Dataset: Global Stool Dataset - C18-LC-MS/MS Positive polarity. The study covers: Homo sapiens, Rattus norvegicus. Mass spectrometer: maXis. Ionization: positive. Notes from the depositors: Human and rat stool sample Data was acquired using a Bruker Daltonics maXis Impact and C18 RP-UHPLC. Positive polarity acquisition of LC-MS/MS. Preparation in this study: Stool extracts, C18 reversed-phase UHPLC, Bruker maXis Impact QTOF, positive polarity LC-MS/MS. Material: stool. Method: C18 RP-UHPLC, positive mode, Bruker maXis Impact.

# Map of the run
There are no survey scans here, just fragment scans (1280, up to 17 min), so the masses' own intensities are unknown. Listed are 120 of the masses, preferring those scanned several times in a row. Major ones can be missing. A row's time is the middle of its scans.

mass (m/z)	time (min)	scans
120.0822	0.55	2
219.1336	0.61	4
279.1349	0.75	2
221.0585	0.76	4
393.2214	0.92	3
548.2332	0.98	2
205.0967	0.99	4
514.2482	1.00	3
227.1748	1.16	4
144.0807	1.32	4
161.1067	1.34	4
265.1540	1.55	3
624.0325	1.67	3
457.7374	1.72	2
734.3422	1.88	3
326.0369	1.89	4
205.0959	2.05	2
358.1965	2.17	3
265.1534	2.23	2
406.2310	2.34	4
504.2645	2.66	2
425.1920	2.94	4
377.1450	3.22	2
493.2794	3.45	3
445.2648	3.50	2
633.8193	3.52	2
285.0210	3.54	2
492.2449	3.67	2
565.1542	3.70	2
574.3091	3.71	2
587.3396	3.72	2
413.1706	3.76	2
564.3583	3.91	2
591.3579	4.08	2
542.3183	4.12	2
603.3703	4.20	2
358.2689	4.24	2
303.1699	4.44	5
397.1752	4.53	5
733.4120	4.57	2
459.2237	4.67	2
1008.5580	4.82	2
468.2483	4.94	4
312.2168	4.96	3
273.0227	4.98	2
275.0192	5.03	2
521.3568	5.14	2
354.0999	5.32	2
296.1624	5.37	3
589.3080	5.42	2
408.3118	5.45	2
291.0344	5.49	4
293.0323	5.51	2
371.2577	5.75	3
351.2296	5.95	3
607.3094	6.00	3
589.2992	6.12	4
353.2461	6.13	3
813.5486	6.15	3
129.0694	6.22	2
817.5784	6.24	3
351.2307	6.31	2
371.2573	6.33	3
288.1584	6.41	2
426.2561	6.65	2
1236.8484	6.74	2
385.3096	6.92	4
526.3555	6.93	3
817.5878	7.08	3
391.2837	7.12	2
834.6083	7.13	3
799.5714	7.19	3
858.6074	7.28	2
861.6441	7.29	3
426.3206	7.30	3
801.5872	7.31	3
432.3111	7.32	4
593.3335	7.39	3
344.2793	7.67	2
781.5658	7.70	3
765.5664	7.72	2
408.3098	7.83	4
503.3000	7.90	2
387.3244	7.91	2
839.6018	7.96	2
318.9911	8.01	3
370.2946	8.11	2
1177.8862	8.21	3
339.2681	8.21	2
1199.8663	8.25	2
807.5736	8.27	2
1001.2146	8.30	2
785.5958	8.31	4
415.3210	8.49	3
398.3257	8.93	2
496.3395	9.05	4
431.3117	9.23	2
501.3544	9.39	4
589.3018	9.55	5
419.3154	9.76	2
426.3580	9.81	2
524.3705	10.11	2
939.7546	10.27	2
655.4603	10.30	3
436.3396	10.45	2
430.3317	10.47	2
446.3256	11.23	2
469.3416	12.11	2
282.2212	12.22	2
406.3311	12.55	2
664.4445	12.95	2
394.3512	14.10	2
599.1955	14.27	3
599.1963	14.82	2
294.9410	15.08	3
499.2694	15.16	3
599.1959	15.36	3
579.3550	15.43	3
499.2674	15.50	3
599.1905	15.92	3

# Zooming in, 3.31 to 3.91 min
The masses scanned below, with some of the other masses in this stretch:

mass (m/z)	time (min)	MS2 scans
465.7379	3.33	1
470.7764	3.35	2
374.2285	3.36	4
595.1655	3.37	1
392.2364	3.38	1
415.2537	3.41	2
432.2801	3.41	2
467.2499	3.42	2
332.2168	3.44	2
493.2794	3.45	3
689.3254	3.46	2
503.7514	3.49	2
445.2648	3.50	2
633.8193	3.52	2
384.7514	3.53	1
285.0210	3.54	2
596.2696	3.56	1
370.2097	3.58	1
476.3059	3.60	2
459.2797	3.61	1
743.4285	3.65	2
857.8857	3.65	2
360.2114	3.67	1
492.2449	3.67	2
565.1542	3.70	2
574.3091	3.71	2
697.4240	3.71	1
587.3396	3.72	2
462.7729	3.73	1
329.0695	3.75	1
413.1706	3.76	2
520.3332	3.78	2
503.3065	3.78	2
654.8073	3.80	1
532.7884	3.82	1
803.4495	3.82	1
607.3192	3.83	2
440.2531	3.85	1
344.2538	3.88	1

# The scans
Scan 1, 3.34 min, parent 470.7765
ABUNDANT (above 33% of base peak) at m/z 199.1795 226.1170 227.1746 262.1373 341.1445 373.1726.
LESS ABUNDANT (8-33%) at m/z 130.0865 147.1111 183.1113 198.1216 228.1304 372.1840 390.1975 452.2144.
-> Low-mass fragments fit 130.0865 C6H12NO2+.

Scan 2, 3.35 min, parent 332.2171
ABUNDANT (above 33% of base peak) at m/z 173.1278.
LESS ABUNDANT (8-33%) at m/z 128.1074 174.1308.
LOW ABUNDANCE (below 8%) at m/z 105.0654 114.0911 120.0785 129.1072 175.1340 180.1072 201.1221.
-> Ion C15H30N3O5+, likely [M+H]+ of C15H29N3O5; structure open. Confidence 0.92. Likely class: Carboxylic acids and derivatives.
Peaks:
- m/z 105.0654 C3H9N2O2+
- m/z 114.0911 C6H12NO+
- m/z 128.1074 C7H14NO+
- m/z 173.1278 C8H17N2O2+ (C7H13NO3 lost)
- m/z 201.1221 C9H17N2O3+ (C6H13NO2 lost)

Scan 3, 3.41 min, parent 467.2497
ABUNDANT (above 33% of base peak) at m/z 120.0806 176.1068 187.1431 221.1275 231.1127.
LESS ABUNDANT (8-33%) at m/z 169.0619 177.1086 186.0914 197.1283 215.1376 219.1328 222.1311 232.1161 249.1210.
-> Ion C22H35N4O7+, likely [M+H]+ of C22H34N4O7; structure open. Confidence 0.97. Likely class: Polypeptides.
Possible structures for C22H34N4O7 [M+H]+ (probability):
- CC(C)CC(NC(=O)C(NC(=O)C(N)Cc1ccccc1)C(C)O)C(=O)NC(CO)C(=O)O (in silico) 16%
- CCC(C)C(NC(=O)C(NC(=O)C(N)Cc1ccccc1)C(C)O)C(=O)NC(CO)C(=O)O (in silico) 7%
- none of these 77%
Peaks:
- m/z 120.0806 C8H10N+
- m/z 176.1068 C11H14NO+
- m/z 186.0914 C12H12NO+
- m/z 187.1431 C9H19N2O2+
- m/z 197.1283 C10H17N2O2+
- m/z 215.1376 C10H19N2O3+
- m/z 219.1328 C9H19N2O4+
- m/z 221.1275 C12H17N2O2+
- m/z 231.1127 C13H15N2O2+
- m/z 249.1210 C13H17N2O3+

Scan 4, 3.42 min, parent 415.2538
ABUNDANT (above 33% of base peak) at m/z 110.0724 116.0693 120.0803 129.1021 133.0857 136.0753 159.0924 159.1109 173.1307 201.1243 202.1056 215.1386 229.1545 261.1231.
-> Low-mass fragments fit 120.0803 C8H10N+, 116.0693 C5H10NO2+. Possible markers: 120.0803 (phenylalanine immonium).

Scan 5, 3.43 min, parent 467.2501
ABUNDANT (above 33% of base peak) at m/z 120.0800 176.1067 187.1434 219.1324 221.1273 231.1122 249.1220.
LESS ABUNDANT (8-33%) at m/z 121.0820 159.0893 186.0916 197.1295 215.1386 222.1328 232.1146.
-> Ion C22H35N4O7+, likely [M+H]+ of C22H34N4O7; structure open. Confidence 0.96. Likely class: Polypeptides.
Possible structures for C22H34N4O7 [M+H]+ (probability):
- CC(C)CC(NC(=O)C(NC(=O)C(N)Cc1ccccc1)C(C)O)C(=O)NC(CO)C(=O)O (in silico) 16%
- CCC(C)C(NC(=O)C(NC(=O)C(N)Cc1ccccc1)C(C)O)C(=O)NC(CO)C(=O)O (in silico) 7%
- none of these 77%
Peaks:
- m/z 120.0800 C8H10N+
- m/z 176.1067 C11H14NO+
- m/z 186.0916 C12H12NO+
- m/z 187.1434 C9H19N2O2+
- m/z 215.1386 C10H19N2O3+
- m/z 219.1324 C9H19N2O4+
- m/z 221.1273 C12H17N2O2+
- m/z 231.1122 C13H15N2O2+
- m/z 249.1220 C13H17N2O3+

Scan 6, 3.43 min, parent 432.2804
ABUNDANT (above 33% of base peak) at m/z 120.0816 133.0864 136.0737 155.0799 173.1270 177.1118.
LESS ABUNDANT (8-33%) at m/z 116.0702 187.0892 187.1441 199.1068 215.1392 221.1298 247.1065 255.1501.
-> The ion is C18H42NO10+. A better scan would help confirm this. Some main peaks are unassigned, so the spectrum may be mixed.

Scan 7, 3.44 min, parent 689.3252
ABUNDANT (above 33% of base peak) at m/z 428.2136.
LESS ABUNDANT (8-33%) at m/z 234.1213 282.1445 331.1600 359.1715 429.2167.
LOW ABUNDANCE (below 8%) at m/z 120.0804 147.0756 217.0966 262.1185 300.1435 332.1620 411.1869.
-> Ion C31H45N8O10+, likely [M+H]+ of C31H44N8O10; structure open. Confidence 0.91.
Peaks:
- m/z 120.0804 C8H10N+
- m/z 147.0756 C5H11N2O3+
- m/z 217.0966 C12H13N2O2+
- m/z 262.1185 C13H16N3O3+
- m/z 428.2136 C18H30N5O7+

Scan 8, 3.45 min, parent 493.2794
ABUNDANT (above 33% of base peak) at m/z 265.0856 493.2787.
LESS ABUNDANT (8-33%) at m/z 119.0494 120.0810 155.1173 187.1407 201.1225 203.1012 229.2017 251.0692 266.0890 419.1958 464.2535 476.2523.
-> Ion C28H37N4O4+, likely [M+H]+ of C28H36N4O4; structure open. Confidence 0.90.
Possible structures for C28H36N4O4 [M+H]+ (probability):
- O=C1C2c3cc(ccc3OC2c2ccc(O)cc2)C2CC(O)=NCCCN1CCCCNCCCN2 27%
- O=C1CC2NCCCNCCCCN(CCCN1)C(=O)C=Cc1ccc(O)c(c1)Oc1ccc2cc1 15%
- O=C1CC2NCCCNCCCCN(CCCN1)C(=O)C1c3c(cccc32)OC1c1ccc(O)cc1 14%
- none of these 44%
Peaks:
- m/z 119.0494 C8H7O+
- m/z 120.0810 C8H10N+
- m/z 155.1173 C8H15N2O+
- m/z 201.1225 C9H17N2O3+
- m/z 203.1012 C8H15N2O4+
- m/z 229.2017 C11H25N4O+
- m/z 251.0692 C16H11O3+
- m/z 265.0856 C17H13O3+
- m/z 419.1958 C25H27N2O4+ (C3H10N2 lost)
- m/z 464.2535 C27H34N3O4+ (CH3N lost)
- m/z 476.2523 C28H34N3O4+ (NH3 lost)
- m/z 493.2787 precursor

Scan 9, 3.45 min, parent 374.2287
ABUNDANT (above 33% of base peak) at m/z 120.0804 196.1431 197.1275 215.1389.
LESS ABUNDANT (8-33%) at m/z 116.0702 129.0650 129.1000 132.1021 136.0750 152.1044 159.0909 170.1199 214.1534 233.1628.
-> Ion C17H32N3O6+, likely [M+H]+ of C17H31N3O6; structure open. A better scan would help confirm this. Confidence 0.79.
Peaks:
- m/z 116.0702 C5H10NO2+
- m/z 120.0804 C8H10N+
- m/z 129.0650 C5H9N2O2+
- m/z 132.1021 C6H14NO2+
- m/z 136.0750 C8H10NO+
- m/z 159.0909 C10H11N2+
- m/z 196.1431 C10H18N3O+ (C7H14O5 lost)
- m/z 197.1275 C10H17N2O2+ (C7H15NO4 lost)
- m/z 214.1534 C10H20N3O2+ (C7H12O4 lost)
- m/z 215.1389 C10H19N2O3+ (C7H13NO3 lost)
- m/z 233.1628 C14H21N2O+

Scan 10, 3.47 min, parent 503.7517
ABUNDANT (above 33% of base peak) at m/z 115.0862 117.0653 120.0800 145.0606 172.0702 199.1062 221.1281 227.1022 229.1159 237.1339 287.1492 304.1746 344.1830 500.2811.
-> Low-mass fragments fit 172.0702 C6H10N3O3+, 120.0800 C8H10N+, 117.0653 C4H9N2O2+, 115.0862 C5H11N2O+. Possible markers: 120.0800 (phenylalanine immonium).

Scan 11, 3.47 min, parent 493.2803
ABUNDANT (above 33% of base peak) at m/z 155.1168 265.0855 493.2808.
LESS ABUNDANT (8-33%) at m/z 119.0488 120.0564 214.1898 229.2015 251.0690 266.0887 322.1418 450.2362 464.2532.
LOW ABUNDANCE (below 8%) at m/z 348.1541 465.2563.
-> [M+H]+ of C28H36N4O4; a weak lead is O=C1C2c3cc(ccc3OC2c2ccc(O)cc2)C2CC(O)=NCCCN1CCCCNCCCN2 or something close to it. Confidence 0.51.
Possible structures for C28H36N4O4 [M+H]+ (probability):
- O=C1C2c3cc(ccc3OC2c2ccc(O)cc2)C2CC(O)=NCCCN1CCCCNCCCN2 35%
- O=C1CC2NCCCNCCCCN(CCCN1)C(=O)C=Cc1ccc(O)c(c1)Oc1ccc2cc1 12%
- O=C1CC2NCCCNCCCCN(CCCN1)C(=O)C1c3c(cccc32)OC1c1ccc(O)cc1 11%
- O=C1CC2NCCCCNCCCN(CCCN1)C(=O)C1c3cc2ccc3OC1c1ccc(O)cc1 6%
- none of these 36%
Peaks:
- m/z 119.0488 C8H7O+
- m/z 155.1168 C8H15N2O+
- m/z 214.1898 C11H24N3O+
- m/z 229.2015 C11H25N4O+
- m/z 251.0690 C16H11O3+
- m/z 265.0855 C17H13O3+
- m/z 322.1418 C20H20NO3+ (C8H17N3O lost)
- m/z 450.2362 C26H32N3O4+ (C2H5N lost)
- m/z 464.2532 C27H34N3O4+ (CH3N lost)
- m/z 493.2808 precursor

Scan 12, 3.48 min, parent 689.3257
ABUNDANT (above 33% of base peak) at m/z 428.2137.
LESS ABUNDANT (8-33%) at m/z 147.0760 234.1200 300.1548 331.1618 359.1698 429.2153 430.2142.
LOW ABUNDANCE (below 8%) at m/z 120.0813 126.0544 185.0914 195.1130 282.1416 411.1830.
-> Ion C31H45N8O10+, likely [M+H]+ of C31H44N8O10; structure open. Confidence 0.88.
Peaks:
- m/z 120.0813 C8H10N+
- m/z 126.0544 C6H8NO2+
- m/z 147.0760 C5H11N2O3+
- m/z 185.0914 C8H13N2O3+
- m/z 195.1130 C10H15N2O2+
- m/z 234.1200 C7H16N5O4+
- m/z 411.1830 C13H27N6O9+
- m/z 428.2137 C18H30N5O7+

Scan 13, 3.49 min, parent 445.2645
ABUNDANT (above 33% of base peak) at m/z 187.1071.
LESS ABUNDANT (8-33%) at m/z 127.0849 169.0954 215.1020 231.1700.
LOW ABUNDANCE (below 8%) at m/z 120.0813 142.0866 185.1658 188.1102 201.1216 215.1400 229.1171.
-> Ion C20H37N4O7+, likely [M+H]+ of C20H36N4O7; structure open. Confidence 0.94. Likely class: Polypeptides.
Possible structures for C20H36N4O7 [M+H]+ (probability):
- CC(C)CC(NC(=O)C(NC(=O)C(N)CC(=O)O)C(C)C)C(=O)NC(C(=O)O)C(C)C (in silico) 16%
- CCC(C)C(NC(=O)C(NC(=O)C(N)CC(=O)O)C(C)C)C(=O)NC(C(=O)O)C(C)C (in silico) 5%
- none of these 79%
Peaks:
- m/z 120.0813 C8H10N+
- m/z 142.0866 C7H12NO2+
- m/z 187.1071 C8H15N2O3+
- m/z 201.1216 C9H17N2O3+
- m/z 215.1020 C9H15N2O4+
- m/z 229.1171 C10H17N2O4+
- m/z 231.1700 C11H23N2O3+

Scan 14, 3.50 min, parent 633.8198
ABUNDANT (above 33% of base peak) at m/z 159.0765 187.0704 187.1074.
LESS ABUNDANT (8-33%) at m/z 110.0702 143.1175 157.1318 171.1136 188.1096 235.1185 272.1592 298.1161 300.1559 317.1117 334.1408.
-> Low-mass fragments fit 110.0702 C5H8N3+. Possible markers: 110.0702 (histidine immonium).

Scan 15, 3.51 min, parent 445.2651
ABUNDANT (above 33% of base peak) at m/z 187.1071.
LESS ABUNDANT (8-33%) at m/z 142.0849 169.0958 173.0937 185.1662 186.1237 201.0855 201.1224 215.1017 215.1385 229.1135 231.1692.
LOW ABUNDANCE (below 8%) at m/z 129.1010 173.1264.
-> Ion formula probably C20H37N4O7+. Confidence 0.54.
Peaks:
- m/z 129.1010 C6H13N2O+
- m/z 142.0849 C7H12NO2+
- m/z 169.0958 C8H13N2O2+
- m/z 173.0937 C10H11N3+•
- m/z 186.1237 C8H16N3O2+
- m/z 187.1071 C8H15N2O3+
- m/z 201.0855 C8H13N2O4+
- m/z 201.1224 C9H17N2O3+
- m/z 215.1017 C9H15N2O4+
- m/z 215.1385 C10H19N2O3+
- m/z 229.1135 C5H17N4O6+
- m/z 231.1692 C11H23N2O3+

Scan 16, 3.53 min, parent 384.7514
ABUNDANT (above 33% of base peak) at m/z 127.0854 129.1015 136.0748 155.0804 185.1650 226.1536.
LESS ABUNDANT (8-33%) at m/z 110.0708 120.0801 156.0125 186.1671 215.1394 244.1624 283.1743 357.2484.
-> Low-mass fragments fit 120.0801 C8H10N+. Possible markers: 120.0801 (phenylalanine immonium).

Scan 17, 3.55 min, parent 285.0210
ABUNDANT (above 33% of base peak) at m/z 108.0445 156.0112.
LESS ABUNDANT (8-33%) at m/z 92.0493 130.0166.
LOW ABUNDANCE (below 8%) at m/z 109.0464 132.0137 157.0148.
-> Likely Sulfachloropyridazine, Nc1ccc(S(=O)(=O)Nc2ccc(Cl)nn2)cc1 (C10H9ClN4O2S, [M+H]+). Confidence 0.90.
Possible structures for C10H9ClN4O2S [M+H]+ (probability):
- Sulfachloropyridazine, Nc1ccc(S(=O)(=O)Nc2ccc(Cl)nn2)cc1 90%
- Sulfaclozine, Nc1ccc(S(=O)(=O)Nc2cncc(Cl)n2)cc1 4%
- none of these 6%
Peaks:
- m/z 92.0493 C6H6N+ (C4H4ClN3O2S lost)
- m/z 108.0445 C6H6NO+ (C4H4ClN3OS lost)
- m/z 130.0166 C4H5ClN3+ (C6H5NO2S lost)
- m/z 156.0112 C6H6NO2S+ (C4H4ClN3 lost)

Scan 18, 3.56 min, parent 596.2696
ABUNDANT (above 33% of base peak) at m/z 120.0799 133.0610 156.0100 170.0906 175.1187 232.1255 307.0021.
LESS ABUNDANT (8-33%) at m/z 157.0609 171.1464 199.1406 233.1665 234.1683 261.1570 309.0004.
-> Low-mass fragments fit 120.0799 C8H10N+. Possible markers: 120.0799 (phenylalanine immonium).

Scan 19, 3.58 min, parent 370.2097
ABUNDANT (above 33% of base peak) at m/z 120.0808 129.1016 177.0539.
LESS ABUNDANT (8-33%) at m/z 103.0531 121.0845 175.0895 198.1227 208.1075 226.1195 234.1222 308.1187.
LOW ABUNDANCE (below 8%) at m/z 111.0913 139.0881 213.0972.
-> Low-mass fragments fit 120.0808 C8H10N+, 111.0913 C6H11N2+. Possible markers: 120.0808 (phenylalanine immonium).

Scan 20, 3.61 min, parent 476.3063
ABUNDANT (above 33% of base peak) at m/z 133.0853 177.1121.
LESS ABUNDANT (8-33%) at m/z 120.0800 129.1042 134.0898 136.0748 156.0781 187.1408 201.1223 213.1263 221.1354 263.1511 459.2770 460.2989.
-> Likely decaethylene glycol, OCCOCCOCCOCCOCCOCCOCCOCCOCCOCCO (C20H42O11, [M+NH4]+). Confidence 0.81.
Possible structures for C20H42O11 [M+NH4]+ (probability):
- decaethylene glycol, OCCOCCOCCOCCOCCOCCOCCOCCOCCOCCO 81%
- none of these 19%
Peaks:
- m/z 133.0853 C6H13O3+
- m/z 177.1121 C8H17O4+
- m/z 213.1263 C15H17O+
- m/z 459.2770 C20H43O11+ (NH3 lost)

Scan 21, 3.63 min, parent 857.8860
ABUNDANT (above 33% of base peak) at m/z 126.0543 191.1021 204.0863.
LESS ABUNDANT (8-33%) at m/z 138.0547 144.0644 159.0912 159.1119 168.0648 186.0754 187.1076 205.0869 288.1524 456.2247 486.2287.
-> Low-mass fragments fit 159.0912 C10H11N2+, 144.0644 C6H10NO3+. Possible markers: 159.0912 (tryptophan immonium).

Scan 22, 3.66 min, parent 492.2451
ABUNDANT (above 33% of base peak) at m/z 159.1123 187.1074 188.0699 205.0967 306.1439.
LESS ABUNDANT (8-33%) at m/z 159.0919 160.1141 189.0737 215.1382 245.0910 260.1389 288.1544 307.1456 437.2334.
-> Ion C23H34N5O7+, likely [M+H]+ of C23H33N5O7; structure open. Confidence 0.98.
Possible structures for C23H33N5O7 [M+H]+ (probability):
- CC(C)C(NC(=O)C(N)CO)C(=O)NC(C(=O)NC(Cc1c[nH]c2ccccc12)C(=O)O)C(C)O (in silico) 21%
- none of these 79%
Peaks:
- m/z 159.0919 C10H11N2+
- m/z 159.1123 C7H15N2O2+
- m/z 187.1074 C8H15N2O3+
- m/z 188.0699 C11H10NO2+
- m/z 205.0967 C11H13N2O2+
- m/z 215.1382 C10H19N2O3+
- m/z 245.0910 C13H13N2O3+
- m/z 260.1389 C14H18N3O2+
- m/z 288.1544 C12H22N3O5+
- m/z 306.1439 C15H20N3O4+ (C8H14N2O3 lost)

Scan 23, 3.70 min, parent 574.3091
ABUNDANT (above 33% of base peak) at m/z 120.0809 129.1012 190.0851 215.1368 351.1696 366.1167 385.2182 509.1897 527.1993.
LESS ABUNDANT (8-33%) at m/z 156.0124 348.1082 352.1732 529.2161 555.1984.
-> Low-mass fragments fit 120.0809 C8H10N+. Possible markers: 120.0809 (phenylalanine immonium).

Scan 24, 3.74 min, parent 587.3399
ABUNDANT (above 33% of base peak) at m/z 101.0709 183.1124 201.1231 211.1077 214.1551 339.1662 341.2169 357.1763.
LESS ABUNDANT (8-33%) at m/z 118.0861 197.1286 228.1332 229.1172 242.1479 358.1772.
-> Ion C26H47N6O9+, likely [M+H]+ of C26H46N6O9; structure open. Confidence 0.98.
Peaks:
- m/z 101.0709 C4H9N2O+
- m/z 118.0861 C5H12NO2+
- m/z 183.1124 C9H15N2O2+
- m/z 197.1286 C10H17N2O2+
- m/z 201.1231 C9H17N2O3+
- m/z 211.1077 C10H15N2O3+
- m/z 214.1551 C10H20N3O2+
- m/z 228.1332 C10H18N3O3+
- m/z 229.1172 C10H17N2O4+
- m/z 357.1763 C15H25N4O6+

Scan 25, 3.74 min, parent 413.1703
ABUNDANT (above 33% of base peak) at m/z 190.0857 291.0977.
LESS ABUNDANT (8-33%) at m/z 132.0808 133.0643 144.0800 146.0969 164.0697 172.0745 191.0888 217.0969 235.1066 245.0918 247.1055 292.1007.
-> Ion C22H25N2O6+, likely [M+H]+ of C22H24N2O6; structure open. Confidence 0.92. Likely class: Carboxylic acids and derivatives.
Possible structures for C22H24N2O6 [M+H]+ (probability):
- O=C(O)CN1C(=O)C(NC(CC(O)c2ccccc2)C(=O)O)CCc2ccccc21 (in silico) 21%
- none of these 79%
Peaks:
- m/z 132.0808 C9H10N+
- m/z 133.0643 C9H9O+
- m/z 144.0800 C10H10N+
- m/z 146.0969 C10H12N+
- m/z 164.0697 C9H10NO2+
- m/z 172.0745 C11H10NO+
- m/z 190.0857 C11H12NO2+
- m/z 217.0969 C12H13N2O2+ (C10H12O4 lost)
- m/z 235.1066 C12H15N2O3+ (C10H10O3 lost)
- m/z 245.0918 C13H13N2O3+ (C9H12O3 lost)
- m/z 247.1055 C13H15N2O3+ (C9H10O3 lost)
- m/z 291.0977 C14H15N2O5+ (C8H10O lost)

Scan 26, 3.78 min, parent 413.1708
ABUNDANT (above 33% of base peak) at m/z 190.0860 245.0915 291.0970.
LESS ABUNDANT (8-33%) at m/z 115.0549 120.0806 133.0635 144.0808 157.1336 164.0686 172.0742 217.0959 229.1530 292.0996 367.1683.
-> Ion C22H25N2O6+, likely [M+H]+ of C22H24N2O6; structure open. Confidence 0.89. Likely class: Carboxylic acids and derivatives.
Possible structures for C22H24N2O6 [M+H]+ (probability):
- O=C(O)CN1C(=O)C(NC(CC(O)c2ccccc2)C(=O)O)CCc2ccccc21 (in silico) 21%
- none of these 79%
Peaks:
- m/z 115.0549 C9H7+
- m/z 120.0806 C8H10N+
- m/z 133.0635 C9H9O+
- m/z 144.0808 C10H10N+
- m/z 157.1336 C8H17N2O+
- m/z 172.0742 C11H10NO+
- m/z 190.0860 C11H12NO2+
- m/z 217.0959 C12H13N2O2+ (C10H12O4 lost)
- m/z 245.0915 C13H13N2O3+ (C9H12O3 lost)
- m/z 291.0970 C14H15N2O5+ (C8H10O lost)

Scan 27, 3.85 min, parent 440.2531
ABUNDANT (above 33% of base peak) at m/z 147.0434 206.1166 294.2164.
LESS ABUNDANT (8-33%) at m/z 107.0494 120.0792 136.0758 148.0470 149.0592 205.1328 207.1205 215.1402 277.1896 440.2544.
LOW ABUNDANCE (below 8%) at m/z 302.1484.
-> Ion C25H34N3O4+, likely [M+H]+ of C25H33N3O4; structure open. Confidence 0.94.
Possible structures for C25H33N3O4 [M+H]+ (probability):
- NCCCCN(CCCNC(=O)CCc1ccc(O)cc1)C(=O)C=Cc1ccc(O)cc1 (in silico) 13%
- O=C(C=Cc1ccc(O)cc1)NCCCCNCCCNC(=O)CCc1ccc(O)cc1 (in silico) 9%
- none of these 78%
Peaks:
- m/z 107.0494 C7H7O+
- m/z 136.0758 C8H10NO+
- m/z 147.0434 C9H7O2+
- m/z 149.0592 C9H9O2+
- m/z 205.1328 C12H17N2O+
- m/z 206.1166 C12H16NO2+
- m/z 215.1402 C13H17N3+•
- m/z 277.1896 C16H25N2O2+ (C9H9NO2 lost)
- m/z 294.2164 C16H28N3O2+ (C9H6O2 lost)
- m/z 302.1484 C16H20N3O3+ (C9H14O lost)
- m/z 440.2544 precursor

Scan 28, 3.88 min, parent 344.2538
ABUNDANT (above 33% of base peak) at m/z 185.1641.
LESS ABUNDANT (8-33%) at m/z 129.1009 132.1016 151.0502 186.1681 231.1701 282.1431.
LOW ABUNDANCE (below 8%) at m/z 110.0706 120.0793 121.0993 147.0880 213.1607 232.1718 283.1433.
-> Ion C17H34N3O4+, likely [M+H]+ of C17H33N3O4; structure open. Confidence 0.98. Likely class: Polypeptides.
Possible structures for C17H33N3O4 [M+H]+ (probability):
- Ile-Val-Leu, CCC(C)C(N)C(=O)NC(C(=O)NC(CC(C)C)C(=O)O)C(C)C 6%
- Leu-Val-Leu, CC(C)CC(N)C(=O)NC(C(=O)NC(CC(C)C)C(=O)O)C(C)C 5%
- Leu-Val-Ile, CCC(C)C(NC(=O)C(NC(=O)C(N)CC(C)C)C(C)C)C(=O)O 5%
- Ile-Val-Ile, CCC(C)C(N)C(=O)NC(C(=O)NC(C(=O)O)C(C)CC)C(C)C 4%
- none of these 80%
Peaks:
- m/z 110.0706 C5H8N3+
- m/z 129.1009 C6H13N2O+
- m/z 132.1016 C6H14NO2+
- m/z 151.0502 C7H7N2O2+
- m/z 185.1641 C10H21N2O+ (C7H13NO3 lost)
- m/z 231.1701 C11H23N2O3+ (C6H11NO lost)

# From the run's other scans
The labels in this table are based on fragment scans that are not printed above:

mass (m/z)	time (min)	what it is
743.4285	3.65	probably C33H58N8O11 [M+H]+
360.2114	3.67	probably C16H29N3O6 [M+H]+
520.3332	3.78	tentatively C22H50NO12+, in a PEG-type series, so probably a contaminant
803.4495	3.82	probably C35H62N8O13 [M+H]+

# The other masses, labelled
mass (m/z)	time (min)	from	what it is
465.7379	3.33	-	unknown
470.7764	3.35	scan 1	unknown
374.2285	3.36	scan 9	probably C17H31N3O6 [M+H]+
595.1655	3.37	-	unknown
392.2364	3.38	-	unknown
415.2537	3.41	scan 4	unknown
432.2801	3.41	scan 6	probably C18H42NO10+ (the spectrum may be mixed), in a PEG-type series, so probably a contaminant
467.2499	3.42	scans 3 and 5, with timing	probably C22H34N4O7 [M+H]+, though it may just be [M+Na]+ of the molecule that gives 445.2648 (C20H36N4O7)
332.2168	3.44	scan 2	probably C15H29N3O5 [M+H]+
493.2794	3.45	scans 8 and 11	tentatively O=C1C2c3cc(ccc3OC2c2ccc(O)cc2)C2CC(O)=NCCCN1CCCCNCCCN2 or an isomer, C28H36N4O4 [M+H]+
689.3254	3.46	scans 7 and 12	probably C31H44N8O10 [M+H]+
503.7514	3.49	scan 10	unknown
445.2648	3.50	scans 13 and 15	probably C20H36N4O7 [M+H]+
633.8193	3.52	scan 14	unknown
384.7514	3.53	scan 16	unknown
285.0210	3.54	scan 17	likely Sulfachloropyridazine, C10H9ClN4O2S [M+H]+, often an added standard
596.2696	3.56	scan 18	unknown
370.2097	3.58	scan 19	unknown
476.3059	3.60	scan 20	likely decaethylene glycol, C20H42O11 [M+NH4]+, usually a lab contaminant
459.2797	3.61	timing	probably [M+H]+ of the molecule that gives 476.3059 (likely decaethylene glycol), usually a lab contaminant
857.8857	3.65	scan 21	unknown
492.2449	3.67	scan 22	probably C23H33N5O7 [M+H]+
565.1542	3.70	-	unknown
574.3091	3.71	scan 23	unknown
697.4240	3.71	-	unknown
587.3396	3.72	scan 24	probably C26H46N6O9 [M+H]+
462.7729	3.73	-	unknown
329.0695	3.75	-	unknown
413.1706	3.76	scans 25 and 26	probably C22H24N2O6 [M+H]+
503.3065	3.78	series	probably a PEG-type polymer or detergent, one of a series 44.026 Da apart in neutral mass
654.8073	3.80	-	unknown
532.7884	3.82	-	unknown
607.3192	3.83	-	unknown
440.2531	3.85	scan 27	probably C25H33N3O4 [M+H]+
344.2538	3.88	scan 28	probably C17H33N3O4 [M+H]+

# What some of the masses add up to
- At 3.60 min, 2 masses probably come from one molecule, likely decaethylene glycol (C20H42O11), usually a lab contaminant: 476.3059 [M+NH4]+ and 459.2797 [M+H]+.